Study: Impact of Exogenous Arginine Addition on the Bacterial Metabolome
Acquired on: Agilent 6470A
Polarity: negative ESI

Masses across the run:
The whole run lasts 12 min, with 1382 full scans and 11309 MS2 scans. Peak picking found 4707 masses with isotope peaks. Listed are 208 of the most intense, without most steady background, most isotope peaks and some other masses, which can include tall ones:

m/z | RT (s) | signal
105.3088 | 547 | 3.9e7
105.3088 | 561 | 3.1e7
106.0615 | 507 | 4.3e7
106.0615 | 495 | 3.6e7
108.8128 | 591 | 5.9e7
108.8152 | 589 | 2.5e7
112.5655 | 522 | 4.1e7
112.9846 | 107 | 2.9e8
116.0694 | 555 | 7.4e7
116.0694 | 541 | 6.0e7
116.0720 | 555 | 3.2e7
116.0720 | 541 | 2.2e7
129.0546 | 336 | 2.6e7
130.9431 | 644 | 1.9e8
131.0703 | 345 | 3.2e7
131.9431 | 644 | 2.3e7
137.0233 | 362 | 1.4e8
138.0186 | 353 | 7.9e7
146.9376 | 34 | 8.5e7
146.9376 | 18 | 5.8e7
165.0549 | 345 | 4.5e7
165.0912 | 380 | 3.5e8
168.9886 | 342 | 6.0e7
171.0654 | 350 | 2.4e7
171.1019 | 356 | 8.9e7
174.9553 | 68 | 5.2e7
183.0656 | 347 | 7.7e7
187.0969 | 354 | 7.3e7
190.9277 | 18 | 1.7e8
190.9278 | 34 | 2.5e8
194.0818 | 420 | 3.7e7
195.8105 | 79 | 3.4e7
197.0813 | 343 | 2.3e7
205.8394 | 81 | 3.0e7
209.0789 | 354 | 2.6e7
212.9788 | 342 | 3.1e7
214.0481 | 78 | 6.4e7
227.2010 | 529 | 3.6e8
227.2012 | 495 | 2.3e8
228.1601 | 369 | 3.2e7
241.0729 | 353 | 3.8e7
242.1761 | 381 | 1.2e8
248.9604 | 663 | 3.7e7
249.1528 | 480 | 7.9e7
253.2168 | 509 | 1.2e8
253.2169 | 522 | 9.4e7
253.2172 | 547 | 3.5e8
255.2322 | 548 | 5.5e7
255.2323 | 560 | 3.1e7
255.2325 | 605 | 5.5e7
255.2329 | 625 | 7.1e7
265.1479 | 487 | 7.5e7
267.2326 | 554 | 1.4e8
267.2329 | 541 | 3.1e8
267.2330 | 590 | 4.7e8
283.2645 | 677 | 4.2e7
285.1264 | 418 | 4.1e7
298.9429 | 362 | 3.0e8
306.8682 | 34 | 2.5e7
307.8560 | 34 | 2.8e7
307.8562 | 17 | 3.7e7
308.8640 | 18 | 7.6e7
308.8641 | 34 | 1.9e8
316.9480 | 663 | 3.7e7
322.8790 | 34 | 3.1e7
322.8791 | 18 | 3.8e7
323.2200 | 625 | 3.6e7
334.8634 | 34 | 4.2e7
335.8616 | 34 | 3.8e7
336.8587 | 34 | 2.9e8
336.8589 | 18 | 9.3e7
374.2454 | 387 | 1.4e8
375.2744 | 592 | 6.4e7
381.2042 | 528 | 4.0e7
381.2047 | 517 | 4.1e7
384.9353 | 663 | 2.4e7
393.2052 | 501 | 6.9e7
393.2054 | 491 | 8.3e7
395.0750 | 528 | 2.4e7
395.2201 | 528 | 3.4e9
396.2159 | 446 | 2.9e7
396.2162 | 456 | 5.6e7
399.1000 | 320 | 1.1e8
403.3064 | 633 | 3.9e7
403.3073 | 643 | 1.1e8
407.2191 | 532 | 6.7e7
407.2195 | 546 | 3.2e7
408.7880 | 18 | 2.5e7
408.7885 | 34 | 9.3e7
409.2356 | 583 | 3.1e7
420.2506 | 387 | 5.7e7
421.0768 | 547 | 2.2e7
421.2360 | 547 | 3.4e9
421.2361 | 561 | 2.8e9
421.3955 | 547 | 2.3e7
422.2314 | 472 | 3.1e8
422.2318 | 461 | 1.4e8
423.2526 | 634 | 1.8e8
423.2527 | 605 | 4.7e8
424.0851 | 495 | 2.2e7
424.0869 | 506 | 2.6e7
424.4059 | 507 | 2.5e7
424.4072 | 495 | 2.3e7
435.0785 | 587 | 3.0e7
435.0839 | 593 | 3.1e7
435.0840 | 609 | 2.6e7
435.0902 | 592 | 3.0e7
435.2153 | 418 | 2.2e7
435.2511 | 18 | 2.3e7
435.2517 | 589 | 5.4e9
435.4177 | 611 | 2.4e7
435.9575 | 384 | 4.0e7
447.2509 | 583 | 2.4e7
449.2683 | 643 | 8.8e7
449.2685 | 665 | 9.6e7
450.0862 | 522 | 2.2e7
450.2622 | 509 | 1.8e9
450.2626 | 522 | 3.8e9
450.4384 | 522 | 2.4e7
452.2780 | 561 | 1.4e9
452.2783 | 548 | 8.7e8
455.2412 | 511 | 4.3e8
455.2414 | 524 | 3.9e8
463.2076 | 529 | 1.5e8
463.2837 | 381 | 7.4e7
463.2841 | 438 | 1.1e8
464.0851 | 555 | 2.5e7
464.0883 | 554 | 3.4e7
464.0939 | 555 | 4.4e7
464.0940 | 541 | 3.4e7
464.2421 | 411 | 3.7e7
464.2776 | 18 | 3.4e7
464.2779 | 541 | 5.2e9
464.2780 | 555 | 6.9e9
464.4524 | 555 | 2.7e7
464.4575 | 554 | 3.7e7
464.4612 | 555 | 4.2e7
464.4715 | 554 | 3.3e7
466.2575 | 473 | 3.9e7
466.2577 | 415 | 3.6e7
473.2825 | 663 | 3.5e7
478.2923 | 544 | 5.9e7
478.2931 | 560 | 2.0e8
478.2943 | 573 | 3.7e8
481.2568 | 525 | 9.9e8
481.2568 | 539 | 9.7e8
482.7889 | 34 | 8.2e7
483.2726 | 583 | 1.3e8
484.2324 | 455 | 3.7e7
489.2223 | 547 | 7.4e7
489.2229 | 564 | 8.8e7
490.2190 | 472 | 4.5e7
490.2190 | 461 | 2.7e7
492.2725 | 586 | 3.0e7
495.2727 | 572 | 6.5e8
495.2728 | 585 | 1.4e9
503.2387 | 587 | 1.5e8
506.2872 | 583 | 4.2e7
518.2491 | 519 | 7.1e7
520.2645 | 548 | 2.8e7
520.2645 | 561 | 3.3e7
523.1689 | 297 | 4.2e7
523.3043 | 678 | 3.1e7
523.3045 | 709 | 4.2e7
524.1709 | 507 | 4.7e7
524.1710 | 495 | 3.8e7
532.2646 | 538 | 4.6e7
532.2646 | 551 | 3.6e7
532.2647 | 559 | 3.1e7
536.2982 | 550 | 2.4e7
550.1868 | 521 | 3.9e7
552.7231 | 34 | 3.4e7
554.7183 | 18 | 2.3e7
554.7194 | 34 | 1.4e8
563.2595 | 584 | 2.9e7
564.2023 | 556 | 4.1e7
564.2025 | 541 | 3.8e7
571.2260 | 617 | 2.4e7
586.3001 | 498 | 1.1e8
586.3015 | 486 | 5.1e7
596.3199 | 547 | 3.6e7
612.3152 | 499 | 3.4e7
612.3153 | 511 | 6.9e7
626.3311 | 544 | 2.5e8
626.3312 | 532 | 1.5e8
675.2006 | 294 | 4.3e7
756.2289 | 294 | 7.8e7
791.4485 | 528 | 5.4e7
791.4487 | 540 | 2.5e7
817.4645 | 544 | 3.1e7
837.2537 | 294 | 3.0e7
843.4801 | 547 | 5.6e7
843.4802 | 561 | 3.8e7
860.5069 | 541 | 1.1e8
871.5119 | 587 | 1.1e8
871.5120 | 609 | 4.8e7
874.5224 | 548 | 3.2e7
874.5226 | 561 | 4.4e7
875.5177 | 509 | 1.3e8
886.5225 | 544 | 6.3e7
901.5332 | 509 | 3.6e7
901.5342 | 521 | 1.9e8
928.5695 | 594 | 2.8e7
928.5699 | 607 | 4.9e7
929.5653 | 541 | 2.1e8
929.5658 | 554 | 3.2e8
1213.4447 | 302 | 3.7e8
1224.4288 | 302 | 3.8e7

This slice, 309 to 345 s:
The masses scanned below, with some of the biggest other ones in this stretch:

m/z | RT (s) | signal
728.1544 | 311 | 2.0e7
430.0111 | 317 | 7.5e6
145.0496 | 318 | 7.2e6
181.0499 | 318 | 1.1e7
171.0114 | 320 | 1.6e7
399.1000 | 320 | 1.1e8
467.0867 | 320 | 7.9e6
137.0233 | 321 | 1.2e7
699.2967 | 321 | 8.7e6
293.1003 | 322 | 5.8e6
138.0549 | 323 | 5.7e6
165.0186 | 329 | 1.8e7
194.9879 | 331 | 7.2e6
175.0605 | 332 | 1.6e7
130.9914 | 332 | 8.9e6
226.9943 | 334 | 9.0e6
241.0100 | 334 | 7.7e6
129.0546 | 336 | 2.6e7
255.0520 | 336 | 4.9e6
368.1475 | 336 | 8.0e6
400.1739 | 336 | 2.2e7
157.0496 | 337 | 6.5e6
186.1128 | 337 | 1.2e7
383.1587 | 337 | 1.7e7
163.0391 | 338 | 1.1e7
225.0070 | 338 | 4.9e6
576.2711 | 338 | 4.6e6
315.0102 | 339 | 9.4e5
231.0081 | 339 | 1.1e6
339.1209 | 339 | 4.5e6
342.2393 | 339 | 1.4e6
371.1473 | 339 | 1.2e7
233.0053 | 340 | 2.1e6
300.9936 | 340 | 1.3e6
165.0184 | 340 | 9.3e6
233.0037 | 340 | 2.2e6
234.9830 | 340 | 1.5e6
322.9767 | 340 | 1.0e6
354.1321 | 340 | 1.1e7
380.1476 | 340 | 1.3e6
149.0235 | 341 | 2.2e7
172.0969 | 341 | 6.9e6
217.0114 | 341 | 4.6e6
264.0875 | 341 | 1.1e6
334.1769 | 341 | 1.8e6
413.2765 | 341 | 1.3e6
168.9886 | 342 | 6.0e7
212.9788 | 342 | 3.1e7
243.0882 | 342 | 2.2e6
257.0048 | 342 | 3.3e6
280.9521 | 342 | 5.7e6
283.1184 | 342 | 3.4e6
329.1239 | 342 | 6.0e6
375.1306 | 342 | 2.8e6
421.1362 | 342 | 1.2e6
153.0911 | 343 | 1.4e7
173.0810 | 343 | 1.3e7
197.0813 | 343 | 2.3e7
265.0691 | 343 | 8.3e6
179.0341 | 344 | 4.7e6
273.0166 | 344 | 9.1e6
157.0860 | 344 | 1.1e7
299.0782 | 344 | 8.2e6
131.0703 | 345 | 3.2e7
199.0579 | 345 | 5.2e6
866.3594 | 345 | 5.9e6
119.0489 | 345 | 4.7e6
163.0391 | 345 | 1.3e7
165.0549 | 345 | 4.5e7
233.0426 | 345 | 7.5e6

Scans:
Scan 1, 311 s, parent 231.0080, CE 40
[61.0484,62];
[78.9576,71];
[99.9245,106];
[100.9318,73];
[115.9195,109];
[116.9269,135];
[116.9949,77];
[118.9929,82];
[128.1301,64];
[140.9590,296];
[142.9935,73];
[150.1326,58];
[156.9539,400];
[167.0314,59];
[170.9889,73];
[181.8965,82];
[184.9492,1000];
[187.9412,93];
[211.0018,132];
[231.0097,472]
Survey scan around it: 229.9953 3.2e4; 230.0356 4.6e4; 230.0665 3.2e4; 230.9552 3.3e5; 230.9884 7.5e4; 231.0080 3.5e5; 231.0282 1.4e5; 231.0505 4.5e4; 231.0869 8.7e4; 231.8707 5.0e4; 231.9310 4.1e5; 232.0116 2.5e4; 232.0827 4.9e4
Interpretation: Reads as inorganic or metal-containing ion. The spectrum may be mixed.

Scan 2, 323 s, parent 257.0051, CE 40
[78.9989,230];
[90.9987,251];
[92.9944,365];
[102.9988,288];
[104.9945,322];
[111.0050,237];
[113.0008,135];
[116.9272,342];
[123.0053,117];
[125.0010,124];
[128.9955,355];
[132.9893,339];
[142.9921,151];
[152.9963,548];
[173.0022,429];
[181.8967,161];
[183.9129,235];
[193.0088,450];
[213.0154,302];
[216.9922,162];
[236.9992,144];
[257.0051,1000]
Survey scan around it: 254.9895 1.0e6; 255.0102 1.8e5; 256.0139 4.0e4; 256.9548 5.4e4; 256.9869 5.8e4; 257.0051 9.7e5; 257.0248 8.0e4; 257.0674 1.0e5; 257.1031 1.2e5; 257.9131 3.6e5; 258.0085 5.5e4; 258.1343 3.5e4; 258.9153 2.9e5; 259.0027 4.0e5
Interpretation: Ion formula probably C6H4F7O3-.
Assigned peaks: 92.9944 C3F3-; 102.9988 C4HF2O-; 104.9945 C4F3-; 123.0053 C4H2F3O-; 132.9893 C5F3O-; 142.9921 C4F5-; 173.0022 C5H2F5O- (CH2F2O2 lost); 193.0088 C5H3F6O- (CHFO2 lost); 213.0154 C5H4F7O- (CO2 lost); 236.9992 C6H3F6O3- (HF lost); 257.0051 precursor

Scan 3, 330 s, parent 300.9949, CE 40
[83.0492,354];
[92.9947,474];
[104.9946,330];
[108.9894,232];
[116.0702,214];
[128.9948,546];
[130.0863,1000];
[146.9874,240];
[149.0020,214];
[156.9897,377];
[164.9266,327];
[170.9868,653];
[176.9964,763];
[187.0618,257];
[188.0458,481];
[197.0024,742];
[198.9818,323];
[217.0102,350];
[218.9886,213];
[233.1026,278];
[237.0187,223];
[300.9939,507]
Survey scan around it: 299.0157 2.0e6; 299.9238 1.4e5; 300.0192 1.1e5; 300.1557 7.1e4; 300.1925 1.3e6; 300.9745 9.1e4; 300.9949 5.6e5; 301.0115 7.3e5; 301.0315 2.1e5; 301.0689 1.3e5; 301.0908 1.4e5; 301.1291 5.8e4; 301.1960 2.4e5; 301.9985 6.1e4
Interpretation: Ion formula probably C7H4F7O5-. This ion alone may not settle the call. The spectrum may be mixed.
Assigned peaks: 92.9947 C3F3-; 104.9946 C4F3-; 108.9894 C3F3O-; 176.9964 C4H2F5O2-; 197.0024 C4H3F6O2-; 217.0102 C4H4F7O2- (C3O3 lost); 300.9939 precursor

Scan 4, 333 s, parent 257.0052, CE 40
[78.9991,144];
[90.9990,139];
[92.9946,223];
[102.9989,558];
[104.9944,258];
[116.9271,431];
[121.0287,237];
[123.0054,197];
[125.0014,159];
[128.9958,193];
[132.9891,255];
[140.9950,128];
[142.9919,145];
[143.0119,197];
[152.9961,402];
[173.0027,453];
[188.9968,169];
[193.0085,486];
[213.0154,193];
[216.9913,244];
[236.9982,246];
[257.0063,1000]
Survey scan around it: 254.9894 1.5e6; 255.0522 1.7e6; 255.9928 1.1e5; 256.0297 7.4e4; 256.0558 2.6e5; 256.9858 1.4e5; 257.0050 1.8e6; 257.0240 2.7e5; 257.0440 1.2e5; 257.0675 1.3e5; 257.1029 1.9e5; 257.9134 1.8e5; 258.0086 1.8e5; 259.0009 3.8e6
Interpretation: Ion formula probably C6H4F7O3-.
Assigned peaks: 92.9946 C3F3-; 102.9989 C4HF2O-; 104.9944 C4F3-; 123.0054 C4H2F3O-; 132.9891 C5F3O-; 142.9919 C4F5-; 143.0119 C4H3F4O-; 173.0027 C5H2F5O- (CH2F2O2 lost); 188.9968 C5H2F5O2- (CH2F2O lost); 193.0085 C5H3F6O- (CHFO2 lost); 213.0154 C5H4F7O- (CO2 lost); 236.9982 C6H3F6O3- (HF lost); 257.0063 precursor

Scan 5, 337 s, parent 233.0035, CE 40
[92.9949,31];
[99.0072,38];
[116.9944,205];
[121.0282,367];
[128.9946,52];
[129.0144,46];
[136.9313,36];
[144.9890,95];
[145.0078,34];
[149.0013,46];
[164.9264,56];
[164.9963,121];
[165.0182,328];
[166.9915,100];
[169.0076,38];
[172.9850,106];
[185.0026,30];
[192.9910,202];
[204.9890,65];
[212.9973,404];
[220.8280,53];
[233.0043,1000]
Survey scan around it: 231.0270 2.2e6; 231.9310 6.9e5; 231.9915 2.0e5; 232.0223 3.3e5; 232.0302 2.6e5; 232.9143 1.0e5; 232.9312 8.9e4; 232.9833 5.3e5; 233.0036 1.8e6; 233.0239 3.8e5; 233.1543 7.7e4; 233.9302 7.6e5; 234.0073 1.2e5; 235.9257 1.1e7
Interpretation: Ion formula probably C7H3F6O2-. This ion alone may not settle the call.

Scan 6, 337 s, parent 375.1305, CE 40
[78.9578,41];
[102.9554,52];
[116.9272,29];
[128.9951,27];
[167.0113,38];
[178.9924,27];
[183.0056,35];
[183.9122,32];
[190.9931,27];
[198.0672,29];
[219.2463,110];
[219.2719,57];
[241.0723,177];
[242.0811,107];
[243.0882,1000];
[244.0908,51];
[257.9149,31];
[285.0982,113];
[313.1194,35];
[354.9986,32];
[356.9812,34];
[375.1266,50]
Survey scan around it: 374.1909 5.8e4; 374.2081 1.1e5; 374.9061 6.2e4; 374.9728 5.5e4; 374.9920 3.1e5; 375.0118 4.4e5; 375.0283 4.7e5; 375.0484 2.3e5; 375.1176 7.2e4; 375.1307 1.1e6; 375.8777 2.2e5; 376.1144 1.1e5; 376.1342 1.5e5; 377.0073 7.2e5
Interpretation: Ion C17H19N4O6-, likely [M-H]- of C17H20N4O6; structure open. The spectrum may be mixed.
Assigned peaks: 242.0811 C14H12NO3-; 243.0882 C12H11N4O2-; 285.0982 C14H13N4O3- (C3H6O3 lost); 375.1266 precursor

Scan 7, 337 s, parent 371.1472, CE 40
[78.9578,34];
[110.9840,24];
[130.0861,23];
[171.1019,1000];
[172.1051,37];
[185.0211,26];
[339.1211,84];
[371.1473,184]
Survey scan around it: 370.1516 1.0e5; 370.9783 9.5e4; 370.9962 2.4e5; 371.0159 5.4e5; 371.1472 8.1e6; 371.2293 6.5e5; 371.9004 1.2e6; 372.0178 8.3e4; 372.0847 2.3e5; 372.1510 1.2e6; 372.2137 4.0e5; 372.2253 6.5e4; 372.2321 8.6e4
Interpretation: Ion formula probably C14H28O9P-.
Assigned peaks: 171.1019 C9H15O3-; 339.1211 C13H24O8P- (CH4O lost); 371.1473 precursor

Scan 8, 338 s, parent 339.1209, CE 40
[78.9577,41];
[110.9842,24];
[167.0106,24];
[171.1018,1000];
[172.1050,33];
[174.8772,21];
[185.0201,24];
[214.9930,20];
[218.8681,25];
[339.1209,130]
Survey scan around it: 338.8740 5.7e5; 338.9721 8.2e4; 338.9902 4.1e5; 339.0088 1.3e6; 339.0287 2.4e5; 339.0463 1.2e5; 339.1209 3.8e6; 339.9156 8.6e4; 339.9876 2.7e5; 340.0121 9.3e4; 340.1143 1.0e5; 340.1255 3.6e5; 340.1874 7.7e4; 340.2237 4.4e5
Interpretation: Ion formula probably C13H24O8P-.
Assigned peaks: 78.9577 O3P-; 171.1018 C9H15O3-; 339.1209 precursor

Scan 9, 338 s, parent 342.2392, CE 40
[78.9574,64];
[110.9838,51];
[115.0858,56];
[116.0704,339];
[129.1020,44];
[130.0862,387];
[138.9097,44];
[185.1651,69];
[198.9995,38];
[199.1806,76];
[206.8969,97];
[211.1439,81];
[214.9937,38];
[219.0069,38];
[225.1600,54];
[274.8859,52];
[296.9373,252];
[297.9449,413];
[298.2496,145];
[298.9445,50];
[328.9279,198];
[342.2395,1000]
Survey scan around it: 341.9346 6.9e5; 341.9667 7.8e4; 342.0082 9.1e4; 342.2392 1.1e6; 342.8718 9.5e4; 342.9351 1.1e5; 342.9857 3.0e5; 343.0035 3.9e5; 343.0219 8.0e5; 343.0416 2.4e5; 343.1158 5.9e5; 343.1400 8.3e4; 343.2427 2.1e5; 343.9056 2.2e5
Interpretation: Ion C17H32N3O4-, likely [M-H]- of C17H33N3O4; structure open. The spectrum may be mixed.

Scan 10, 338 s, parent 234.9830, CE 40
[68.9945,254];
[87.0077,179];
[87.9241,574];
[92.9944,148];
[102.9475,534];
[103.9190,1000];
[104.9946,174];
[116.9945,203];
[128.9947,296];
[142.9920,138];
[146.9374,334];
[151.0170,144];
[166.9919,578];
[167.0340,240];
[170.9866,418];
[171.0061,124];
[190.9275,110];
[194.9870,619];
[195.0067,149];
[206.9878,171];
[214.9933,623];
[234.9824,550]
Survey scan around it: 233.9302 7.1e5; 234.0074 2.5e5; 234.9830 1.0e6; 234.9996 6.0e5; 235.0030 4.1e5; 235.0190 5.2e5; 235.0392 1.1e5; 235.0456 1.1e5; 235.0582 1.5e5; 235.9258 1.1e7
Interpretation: No annotation. The spectrum may be mixed.

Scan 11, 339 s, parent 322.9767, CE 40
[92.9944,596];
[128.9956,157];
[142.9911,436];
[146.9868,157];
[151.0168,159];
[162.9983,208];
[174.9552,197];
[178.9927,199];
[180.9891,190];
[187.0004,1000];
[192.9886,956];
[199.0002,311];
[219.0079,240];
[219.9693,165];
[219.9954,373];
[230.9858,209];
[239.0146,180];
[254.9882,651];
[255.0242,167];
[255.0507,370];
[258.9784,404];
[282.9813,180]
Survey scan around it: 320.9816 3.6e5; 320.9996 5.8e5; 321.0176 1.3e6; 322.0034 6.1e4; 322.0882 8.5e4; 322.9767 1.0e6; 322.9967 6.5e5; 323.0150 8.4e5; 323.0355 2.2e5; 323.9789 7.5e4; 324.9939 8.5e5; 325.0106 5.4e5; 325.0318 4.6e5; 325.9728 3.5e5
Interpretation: Ion formula probably C7H3F7NaO5-. This ion alone may not settle the call. The spectrum may be mixed.
Assigned peaks: 162.9983 C4H3F3NaO2-; 178.9927 C4HF6O-; 258.9784 C6H2F6NaO3- (CHFO2 lost)

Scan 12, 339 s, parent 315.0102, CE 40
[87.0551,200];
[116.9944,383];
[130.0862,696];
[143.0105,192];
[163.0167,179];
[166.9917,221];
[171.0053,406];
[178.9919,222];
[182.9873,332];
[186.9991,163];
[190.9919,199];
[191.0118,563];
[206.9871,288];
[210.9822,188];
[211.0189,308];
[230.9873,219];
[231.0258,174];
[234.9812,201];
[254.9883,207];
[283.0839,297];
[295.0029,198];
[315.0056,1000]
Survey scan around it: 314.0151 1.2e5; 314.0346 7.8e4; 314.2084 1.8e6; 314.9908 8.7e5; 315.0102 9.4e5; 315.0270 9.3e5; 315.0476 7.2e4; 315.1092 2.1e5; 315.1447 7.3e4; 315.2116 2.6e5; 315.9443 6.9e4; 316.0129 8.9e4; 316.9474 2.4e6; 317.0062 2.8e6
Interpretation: No annotation. The spectrum may be mixed.

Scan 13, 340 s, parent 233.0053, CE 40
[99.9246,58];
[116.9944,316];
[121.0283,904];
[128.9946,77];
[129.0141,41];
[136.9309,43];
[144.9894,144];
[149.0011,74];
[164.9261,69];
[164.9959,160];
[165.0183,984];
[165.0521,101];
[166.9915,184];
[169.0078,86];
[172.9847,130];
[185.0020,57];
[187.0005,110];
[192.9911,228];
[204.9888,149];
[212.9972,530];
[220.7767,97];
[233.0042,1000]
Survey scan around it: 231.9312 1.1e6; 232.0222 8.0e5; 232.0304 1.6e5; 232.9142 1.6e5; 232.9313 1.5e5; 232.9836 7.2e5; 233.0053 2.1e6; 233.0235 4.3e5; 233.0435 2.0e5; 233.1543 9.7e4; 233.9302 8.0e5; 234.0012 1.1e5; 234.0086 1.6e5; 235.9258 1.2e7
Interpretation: Precursor loses CH2O2 to 187.0005, C2H4O2 to 172.9847.

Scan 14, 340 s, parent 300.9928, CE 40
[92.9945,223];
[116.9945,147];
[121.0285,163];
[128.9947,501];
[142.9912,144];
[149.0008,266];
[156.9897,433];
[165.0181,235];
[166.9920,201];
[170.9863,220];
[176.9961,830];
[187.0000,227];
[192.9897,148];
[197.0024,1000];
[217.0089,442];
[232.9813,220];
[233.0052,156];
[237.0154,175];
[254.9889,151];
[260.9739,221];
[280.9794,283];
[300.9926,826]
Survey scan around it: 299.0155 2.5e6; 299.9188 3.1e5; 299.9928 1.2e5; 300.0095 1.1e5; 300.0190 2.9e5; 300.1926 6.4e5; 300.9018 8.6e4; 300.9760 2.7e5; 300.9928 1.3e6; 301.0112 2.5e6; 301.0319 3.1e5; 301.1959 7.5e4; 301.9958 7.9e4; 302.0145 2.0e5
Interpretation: Reads as metal adduct ion. The spectrum may be mixed.

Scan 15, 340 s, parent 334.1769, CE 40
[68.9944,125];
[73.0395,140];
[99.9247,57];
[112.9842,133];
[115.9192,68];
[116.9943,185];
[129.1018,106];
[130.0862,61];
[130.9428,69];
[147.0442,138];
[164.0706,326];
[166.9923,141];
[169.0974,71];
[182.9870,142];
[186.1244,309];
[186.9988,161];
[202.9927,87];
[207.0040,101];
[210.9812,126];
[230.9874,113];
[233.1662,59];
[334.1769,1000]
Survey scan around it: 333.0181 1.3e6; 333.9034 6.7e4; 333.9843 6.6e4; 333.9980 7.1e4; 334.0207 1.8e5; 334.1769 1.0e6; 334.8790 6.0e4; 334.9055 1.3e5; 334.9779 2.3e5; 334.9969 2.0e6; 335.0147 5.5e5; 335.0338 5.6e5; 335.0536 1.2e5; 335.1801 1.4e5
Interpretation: Composition C17H24N3O4-; not identified further.

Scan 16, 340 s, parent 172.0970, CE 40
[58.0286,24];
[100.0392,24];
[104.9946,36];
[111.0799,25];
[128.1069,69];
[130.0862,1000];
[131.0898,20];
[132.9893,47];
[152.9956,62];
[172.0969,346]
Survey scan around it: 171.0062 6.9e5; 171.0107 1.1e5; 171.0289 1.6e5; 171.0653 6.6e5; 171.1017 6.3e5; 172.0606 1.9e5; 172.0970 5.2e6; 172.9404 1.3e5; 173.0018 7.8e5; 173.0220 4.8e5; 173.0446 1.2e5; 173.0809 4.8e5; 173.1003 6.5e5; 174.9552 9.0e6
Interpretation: Tentatively N-acetyl-l-leucine, CC(=O)NC(CC(C)C)C(=O)O or a related isomer (C8H15NO3, [M-H]-).
Assigned peaks: 128.1069 C7H14NO- (CO2 lost); 130.0862 C6H12NO2- (C2H2O lost); 172.0969 precursor

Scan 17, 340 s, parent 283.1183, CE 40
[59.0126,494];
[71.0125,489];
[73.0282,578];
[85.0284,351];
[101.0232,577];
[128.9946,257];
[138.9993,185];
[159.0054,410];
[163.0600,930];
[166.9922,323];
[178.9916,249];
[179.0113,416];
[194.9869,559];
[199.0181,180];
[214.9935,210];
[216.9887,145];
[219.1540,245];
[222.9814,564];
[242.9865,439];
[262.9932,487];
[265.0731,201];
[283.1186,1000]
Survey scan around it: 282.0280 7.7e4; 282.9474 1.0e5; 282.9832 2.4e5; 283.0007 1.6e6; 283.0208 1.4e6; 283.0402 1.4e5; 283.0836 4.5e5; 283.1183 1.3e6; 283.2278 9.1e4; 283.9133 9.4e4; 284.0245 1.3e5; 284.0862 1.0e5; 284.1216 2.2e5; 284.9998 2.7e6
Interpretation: Ion formula probably C14H19O6-. The spectrum may be mixed.

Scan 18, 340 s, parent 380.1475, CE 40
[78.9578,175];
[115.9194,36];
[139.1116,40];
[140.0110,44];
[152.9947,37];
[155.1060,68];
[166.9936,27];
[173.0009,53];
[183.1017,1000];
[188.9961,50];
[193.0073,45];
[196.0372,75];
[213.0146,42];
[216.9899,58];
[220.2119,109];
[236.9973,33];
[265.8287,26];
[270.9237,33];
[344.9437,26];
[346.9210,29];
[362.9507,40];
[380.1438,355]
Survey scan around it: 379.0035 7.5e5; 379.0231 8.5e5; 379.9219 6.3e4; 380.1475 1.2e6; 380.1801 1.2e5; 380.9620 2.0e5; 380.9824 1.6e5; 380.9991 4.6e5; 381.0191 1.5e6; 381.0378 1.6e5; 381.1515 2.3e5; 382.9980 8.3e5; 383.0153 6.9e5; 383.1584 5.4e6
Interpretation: Candidate ion formulas, none certain: C15H27NO8P- 0.47.

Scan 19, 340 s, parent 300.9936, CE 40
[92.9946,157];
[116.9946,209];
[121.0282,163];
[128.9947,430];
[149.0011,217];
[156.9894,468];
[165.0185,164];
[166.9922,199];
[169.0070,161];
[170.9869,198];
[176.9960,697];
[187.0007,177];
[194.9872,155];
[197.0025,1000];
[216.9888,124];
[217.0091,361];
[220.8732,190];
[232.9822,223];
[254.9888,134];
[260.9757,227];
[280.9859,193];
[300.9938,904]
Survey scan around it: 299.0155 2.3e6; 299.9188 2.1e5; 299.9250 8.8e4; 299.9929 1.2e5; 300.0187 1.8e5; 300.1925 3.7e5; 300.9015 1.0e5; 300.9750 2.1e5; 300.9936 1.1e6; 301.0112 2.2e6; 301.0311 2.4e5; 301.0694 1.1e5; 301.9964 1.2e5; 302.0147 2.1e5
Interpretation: Reads as metal adduct ion. The spectrum may be mixed.

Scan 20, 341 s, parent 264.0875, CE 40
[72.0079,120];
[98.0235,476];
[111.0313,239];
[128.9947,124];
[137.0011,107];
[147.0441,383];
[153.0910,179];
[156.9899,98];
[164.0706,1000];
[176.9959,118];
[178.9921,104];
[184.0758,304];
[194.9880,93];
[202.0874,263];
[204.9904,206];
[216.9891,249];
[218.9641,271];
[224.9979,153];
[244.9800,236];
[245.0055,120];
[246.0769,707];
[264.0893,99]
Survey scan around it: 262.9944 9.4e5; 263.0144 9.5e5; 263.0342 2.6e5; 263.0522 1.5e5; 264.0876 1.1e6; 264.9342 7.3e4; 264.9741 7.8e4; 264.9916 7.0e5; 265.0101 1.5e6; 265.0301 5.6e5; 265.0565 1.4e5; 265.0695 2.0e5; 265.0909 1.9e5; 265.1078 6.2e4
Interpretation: Tentatively N-succinyl-phenylalanine, O=C(O)CCC(=O)NC(Cc1ccccc1)C(=O)O or a related isomer (C13H15NO5, [M-H]-).
Assigned peaks: 72.0079 C2H2NO2-; 98.0235 C4H4NO2-; 111.0313 C5H5NO2-•; 147.0441 C9H7O2-; 164.0706 C9H10NO2-; 184.0758 C12H10NO- (CH4O4 lost); 202.0874 C12H12NO2- (CH2O3 lost); 246.0769 C13H12NO4- (H2O lost); 264.0893 precursor
Chance of each structure for C13H15NO5 [M-H]-: N-succinyl-phenylalanine, O=C(O)CCC(=O)NC(Cc1ccccc1)C(=O)O 0.29; other 0.71

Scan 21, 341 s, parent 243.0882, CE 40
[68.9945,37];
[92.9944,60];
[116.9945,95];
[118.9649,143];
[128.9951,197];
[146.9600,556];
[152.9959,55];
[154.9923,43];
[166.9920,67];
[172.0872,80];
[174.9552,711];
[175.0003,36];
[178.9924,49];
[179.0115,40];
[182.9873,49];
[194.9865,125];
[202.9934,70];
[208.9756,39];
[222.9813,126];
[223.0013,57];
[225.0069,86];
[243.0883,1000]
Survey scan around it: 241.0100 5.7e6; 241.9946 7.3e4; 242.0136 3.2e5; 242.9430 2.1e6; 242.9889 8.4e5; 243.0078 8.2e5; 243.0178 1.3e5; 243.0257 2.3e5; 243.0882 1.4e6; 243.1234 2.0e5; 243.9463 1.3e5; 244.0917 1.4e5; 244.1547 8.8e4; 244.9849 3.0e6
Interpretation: Ion formula probably C12H11N4O2-. Much of the strong signal is not assigned to this ion. The spectrum may be mixed.

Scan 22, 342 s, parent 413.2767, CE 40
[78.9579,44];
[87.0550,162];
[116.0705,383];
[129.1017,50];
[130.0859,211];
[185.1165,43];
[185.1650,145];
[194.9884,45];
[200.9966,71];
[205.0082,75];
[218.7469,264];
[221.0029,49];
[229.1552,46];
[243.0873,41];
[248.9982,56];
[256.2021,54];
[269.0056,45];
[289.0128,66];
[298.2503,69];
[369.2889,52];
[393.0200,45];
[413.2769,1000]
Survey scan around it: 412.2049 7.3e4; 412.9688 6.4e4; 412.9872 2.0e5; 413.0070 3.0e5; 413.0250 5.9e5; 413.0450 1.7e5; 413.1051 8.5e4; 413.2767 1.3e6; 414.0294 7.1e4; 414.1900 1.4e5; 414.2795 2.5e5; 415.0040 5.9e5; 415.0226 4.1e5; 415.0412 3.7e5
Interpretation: Ion formula probably C20H37N4O5-. The spectrum may be mixed.
Assigned peaks: 87.0550 C3H7N2O-; 116.0705 C5H10NO2-; 129.1017 C6H13N2O-; 130.0859 C6H12NO2-; 185.1165 C10H17O3-; 185.1650 C10H21N2O-; 229.1552 C11H21N2O3-; 256.2021 C13H26N3O2-; 413.2769 precursor

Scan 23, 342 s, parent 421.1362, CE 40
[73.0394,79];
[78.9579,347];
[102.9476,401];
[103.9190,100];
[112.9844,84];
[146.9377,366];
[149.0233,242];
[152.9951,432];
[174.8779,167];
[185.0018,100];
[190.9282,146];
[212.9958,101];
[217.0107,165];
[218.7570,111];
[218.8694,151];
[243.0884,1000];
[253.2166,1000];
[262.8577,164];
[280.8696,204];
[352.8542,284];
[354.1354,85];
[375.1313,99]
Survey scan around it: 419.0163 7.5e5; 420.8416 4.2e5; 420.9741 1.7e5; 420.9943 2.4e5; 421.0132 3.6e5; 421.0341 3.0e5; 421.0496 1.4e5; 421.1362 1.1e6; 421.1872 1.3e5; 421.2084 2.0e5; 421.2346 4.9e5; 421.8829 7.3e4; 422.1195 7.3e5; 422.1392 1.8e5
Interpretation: Appears at about the same time as scan 6, and the two masses fit one molecule, C17H20N4O6, as [M-H]- there and [M+HCOO]- here. The ion is then C18H21N4O8-.

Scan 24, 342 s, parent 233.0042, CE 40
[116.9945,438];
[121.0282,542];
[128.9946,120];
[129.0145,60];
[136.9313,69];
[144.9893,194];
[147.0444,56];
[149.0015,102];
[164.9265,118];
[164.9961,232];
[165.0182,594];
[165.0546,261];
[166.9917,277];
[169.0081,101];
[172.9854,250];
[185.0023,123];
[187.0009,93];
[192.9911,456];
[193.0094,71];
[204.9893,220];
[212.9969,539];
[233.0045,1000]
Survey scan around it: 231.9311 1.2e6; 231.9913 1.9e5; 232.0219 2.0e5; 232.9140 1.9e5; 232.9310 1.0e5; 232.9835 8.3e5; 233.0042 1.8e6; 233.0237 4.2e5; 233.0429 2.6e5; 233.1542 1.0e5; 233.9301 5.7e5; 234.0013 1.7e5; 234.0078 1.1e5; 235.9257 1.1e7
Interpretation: Ion formula probably C7H3F6O2-. This ion alone may not settle the call. The spectrum may be mixed.

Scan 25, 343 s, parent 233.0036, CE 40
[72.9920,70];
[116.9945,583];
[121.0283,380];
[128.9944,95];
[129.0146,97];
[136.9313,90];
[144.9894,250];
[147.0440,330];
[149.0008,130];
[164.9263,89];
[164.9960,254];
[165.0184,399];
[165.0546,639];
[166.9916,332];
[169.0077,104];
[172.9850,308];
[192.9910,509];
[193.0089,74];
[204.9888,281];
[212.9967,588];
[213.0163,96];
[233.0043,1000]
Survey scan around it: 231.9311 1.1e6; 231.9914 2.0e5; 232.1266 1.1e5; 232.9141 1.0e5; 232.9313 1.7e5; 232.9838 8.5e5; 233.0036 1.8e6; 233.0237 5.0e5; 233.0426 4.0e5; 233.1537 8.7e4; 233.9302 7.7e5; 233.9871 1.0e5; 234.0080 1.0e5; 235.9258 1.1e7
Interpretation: Ion formula probably C7H3F6O2-. This ion alone may not settle the call. The spectrum may be mixed.

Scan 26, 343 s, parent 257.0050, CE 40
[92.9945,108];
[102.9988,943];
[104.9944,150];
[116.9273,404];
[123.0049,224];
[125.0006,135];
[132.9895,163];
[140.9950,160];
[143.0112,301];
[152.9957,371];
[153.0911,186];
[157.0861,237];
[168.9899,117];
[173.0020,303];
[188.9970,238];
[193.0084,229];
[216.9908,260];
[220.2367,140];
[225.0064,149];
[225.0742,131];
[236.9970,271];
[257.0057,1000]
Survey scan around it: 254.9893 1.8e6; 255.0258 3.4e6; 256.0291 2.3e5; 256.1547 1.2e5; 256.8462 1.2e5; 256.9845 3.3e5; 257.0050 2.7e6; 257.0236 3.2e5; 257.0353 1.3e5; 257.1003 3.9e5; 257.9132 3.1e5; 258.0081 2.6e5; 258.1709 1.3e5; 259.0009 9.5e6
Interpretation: Ion formula probably C6H4F7O3-. This scan alone may not settle the call.
Assigned peaks: 92.9945 C3F3-; 102.9988 C4HF2O-; 104.9944 C4F3-; 123.0049 C4H2F3O-; 132.9895 C5F3O-; 143.0112 C4H3F4O-; 152.9957 C5HF4O-; 173.0020 C5H2F5O- (CH2F2O2 lost); 188.9970 C5H2F5O2- (CH2F2O lost); 193.0084 C5H3F6O- (CHFO2 lost); 236.9970 C6H3F6O3- (HF lost); 257.0057 precursor

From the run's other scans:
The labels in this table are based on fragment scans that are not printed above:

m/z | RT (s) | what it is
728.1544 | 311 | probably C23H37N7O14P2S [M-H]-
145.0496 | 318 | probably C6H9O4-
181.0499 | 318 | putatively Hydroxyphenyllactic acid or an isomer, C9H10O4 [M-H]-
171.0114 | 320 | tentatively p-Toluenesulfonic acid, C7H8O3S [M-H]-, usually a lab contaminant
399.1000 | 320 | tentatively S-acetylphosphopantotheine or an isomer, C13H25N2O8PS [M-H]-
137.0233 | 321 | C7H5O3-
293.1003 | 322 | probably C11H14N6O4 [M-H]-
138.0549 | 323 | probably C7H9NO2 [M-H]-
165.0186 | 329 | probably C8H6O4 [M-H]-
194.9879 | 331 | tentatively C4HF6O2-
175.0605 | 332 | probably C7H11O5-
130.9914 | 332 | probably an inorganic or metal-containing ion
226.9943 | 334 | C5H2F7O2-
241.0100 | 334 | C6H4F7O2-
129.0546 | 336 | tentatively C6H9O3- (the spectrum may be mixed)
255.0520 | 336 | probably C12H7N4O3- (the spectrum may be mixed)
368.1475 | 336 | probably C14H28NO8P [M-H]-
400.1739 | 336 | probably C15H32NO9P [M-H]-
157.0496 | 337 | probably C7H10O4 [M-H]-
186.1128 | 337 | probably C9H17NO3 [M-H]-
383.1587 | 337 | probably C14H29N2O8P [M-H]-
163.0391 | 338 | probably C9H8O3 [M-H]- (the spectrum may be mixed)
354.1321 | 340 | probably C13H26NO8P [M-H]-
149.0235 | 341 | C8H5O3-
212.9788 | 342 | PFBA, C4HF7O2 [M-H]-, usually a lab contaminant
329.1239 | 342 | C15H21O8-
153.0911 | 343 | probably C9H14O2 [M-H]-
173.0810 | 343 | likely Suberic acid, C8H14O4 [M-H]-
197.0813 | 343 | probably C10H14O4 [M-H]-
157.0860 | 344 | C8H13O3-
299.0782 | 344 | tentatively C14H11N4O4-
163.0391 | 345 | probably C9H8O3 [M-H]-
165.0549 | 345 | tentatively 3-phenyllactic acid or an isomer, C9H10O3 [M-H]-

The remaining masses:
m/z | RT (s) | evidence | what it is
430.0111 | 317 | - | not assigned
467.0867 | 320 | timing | probably [M-H+HCOONa]- of the molecule that gives 399.1000 (tentatively S-acetylphosphopantotheine or an isomer)
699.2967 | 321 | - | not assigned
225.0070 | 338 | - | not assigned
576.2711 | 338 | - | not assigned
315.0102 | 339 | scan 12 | not assigned
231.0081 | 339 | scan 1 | probably an inorganic or metal-containing ion
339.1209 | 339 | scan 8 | tentatively C13H24O8P-
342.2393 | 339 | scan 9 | probably C17H33N3O4 [M-H]- (the spectrum may be mixed)
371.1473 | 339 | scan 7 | tentatively C14H28O9P-
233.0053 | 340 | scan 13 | not assigned
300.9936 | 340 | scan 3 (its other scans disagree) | tentatively C7H4F7O5- (the spectrum may be mixed)
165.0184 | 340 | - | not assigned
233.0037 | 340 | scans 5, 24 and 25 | tentatively C7H3F6O2-
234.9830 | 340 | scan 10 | not assigned
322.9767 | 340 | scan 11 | tentatively C7H3F7NaO5- (the spectrum may be mixed)
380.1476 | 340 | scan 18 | not assigned
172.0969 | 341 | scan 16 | tentatively N-acetyl-l-leucine or an isomer, C8H15NO3 [M-H]-
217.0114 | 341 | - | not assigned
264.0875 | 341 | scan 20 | tentatively N-succinyl-phenylalanine or an isomer, C13H15NO5 [M-H]-
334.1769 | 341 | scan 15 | probably C17H24N3O4-
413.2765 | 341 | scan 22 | tentatively C20H37N4O5- (the spectrum may be mixed)
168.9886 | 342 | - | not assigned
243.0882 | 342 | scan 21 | tentatively C12H11N4O2- (the spectrum may be mixed)
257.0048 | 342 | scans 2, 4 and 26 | tentatively C6H4F7O3-
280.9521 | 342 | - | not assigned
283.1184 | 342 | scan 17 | tentatively C14H19O6- (the spectrum may be mixed)
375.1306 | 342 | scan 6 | probably C17H20N4O6 [M-H]- (the spectrum may be mixed)
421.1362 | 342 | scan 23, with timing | probably [M+HCOO]- of the molecule that gives 375.1306 (C17H20N4O6)
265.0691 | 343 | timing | probably [M-H+HCOONa]- of the molecule that gives 197.0813 (C10H14O4)
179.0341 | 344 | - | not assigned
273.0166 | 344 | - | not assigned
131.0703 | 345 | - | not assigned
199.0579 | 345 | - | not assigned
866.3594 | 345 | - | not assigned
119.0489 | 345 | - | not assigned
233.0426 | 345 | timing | probably [M-H+HCOONa]- of the molecule that gives 165.0549 (tentatively 3-phenyllactic acid or an isomer)

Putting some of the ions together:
- At 320 s, 2 masses probably come from one molecule, tentatively S-acetylphosphopantotheine or an isomer (C13H25N2O8PS): 399.1000 [M-H]- and 467.0867 [M-H+HCOONa]-.
- At 342 s, 2 masses probably come from one molecule, C17H20N4O6: 375.1306 [M-H]- and 421.1362 [M+HCOO]-.
- At 343 s, 2 masses probably come from one molecule, C10H14O4: 197.0813 [M-H]- and 265.0691 [M-H+HCOONa]-.
- At 345 s, 2 masses probably come from one molecule, tentatively 3-phenyllactic acid or an isomer (C9H10O3): 165.0549 [M-H]- and 233.0426 [M-H+HCOONa]-.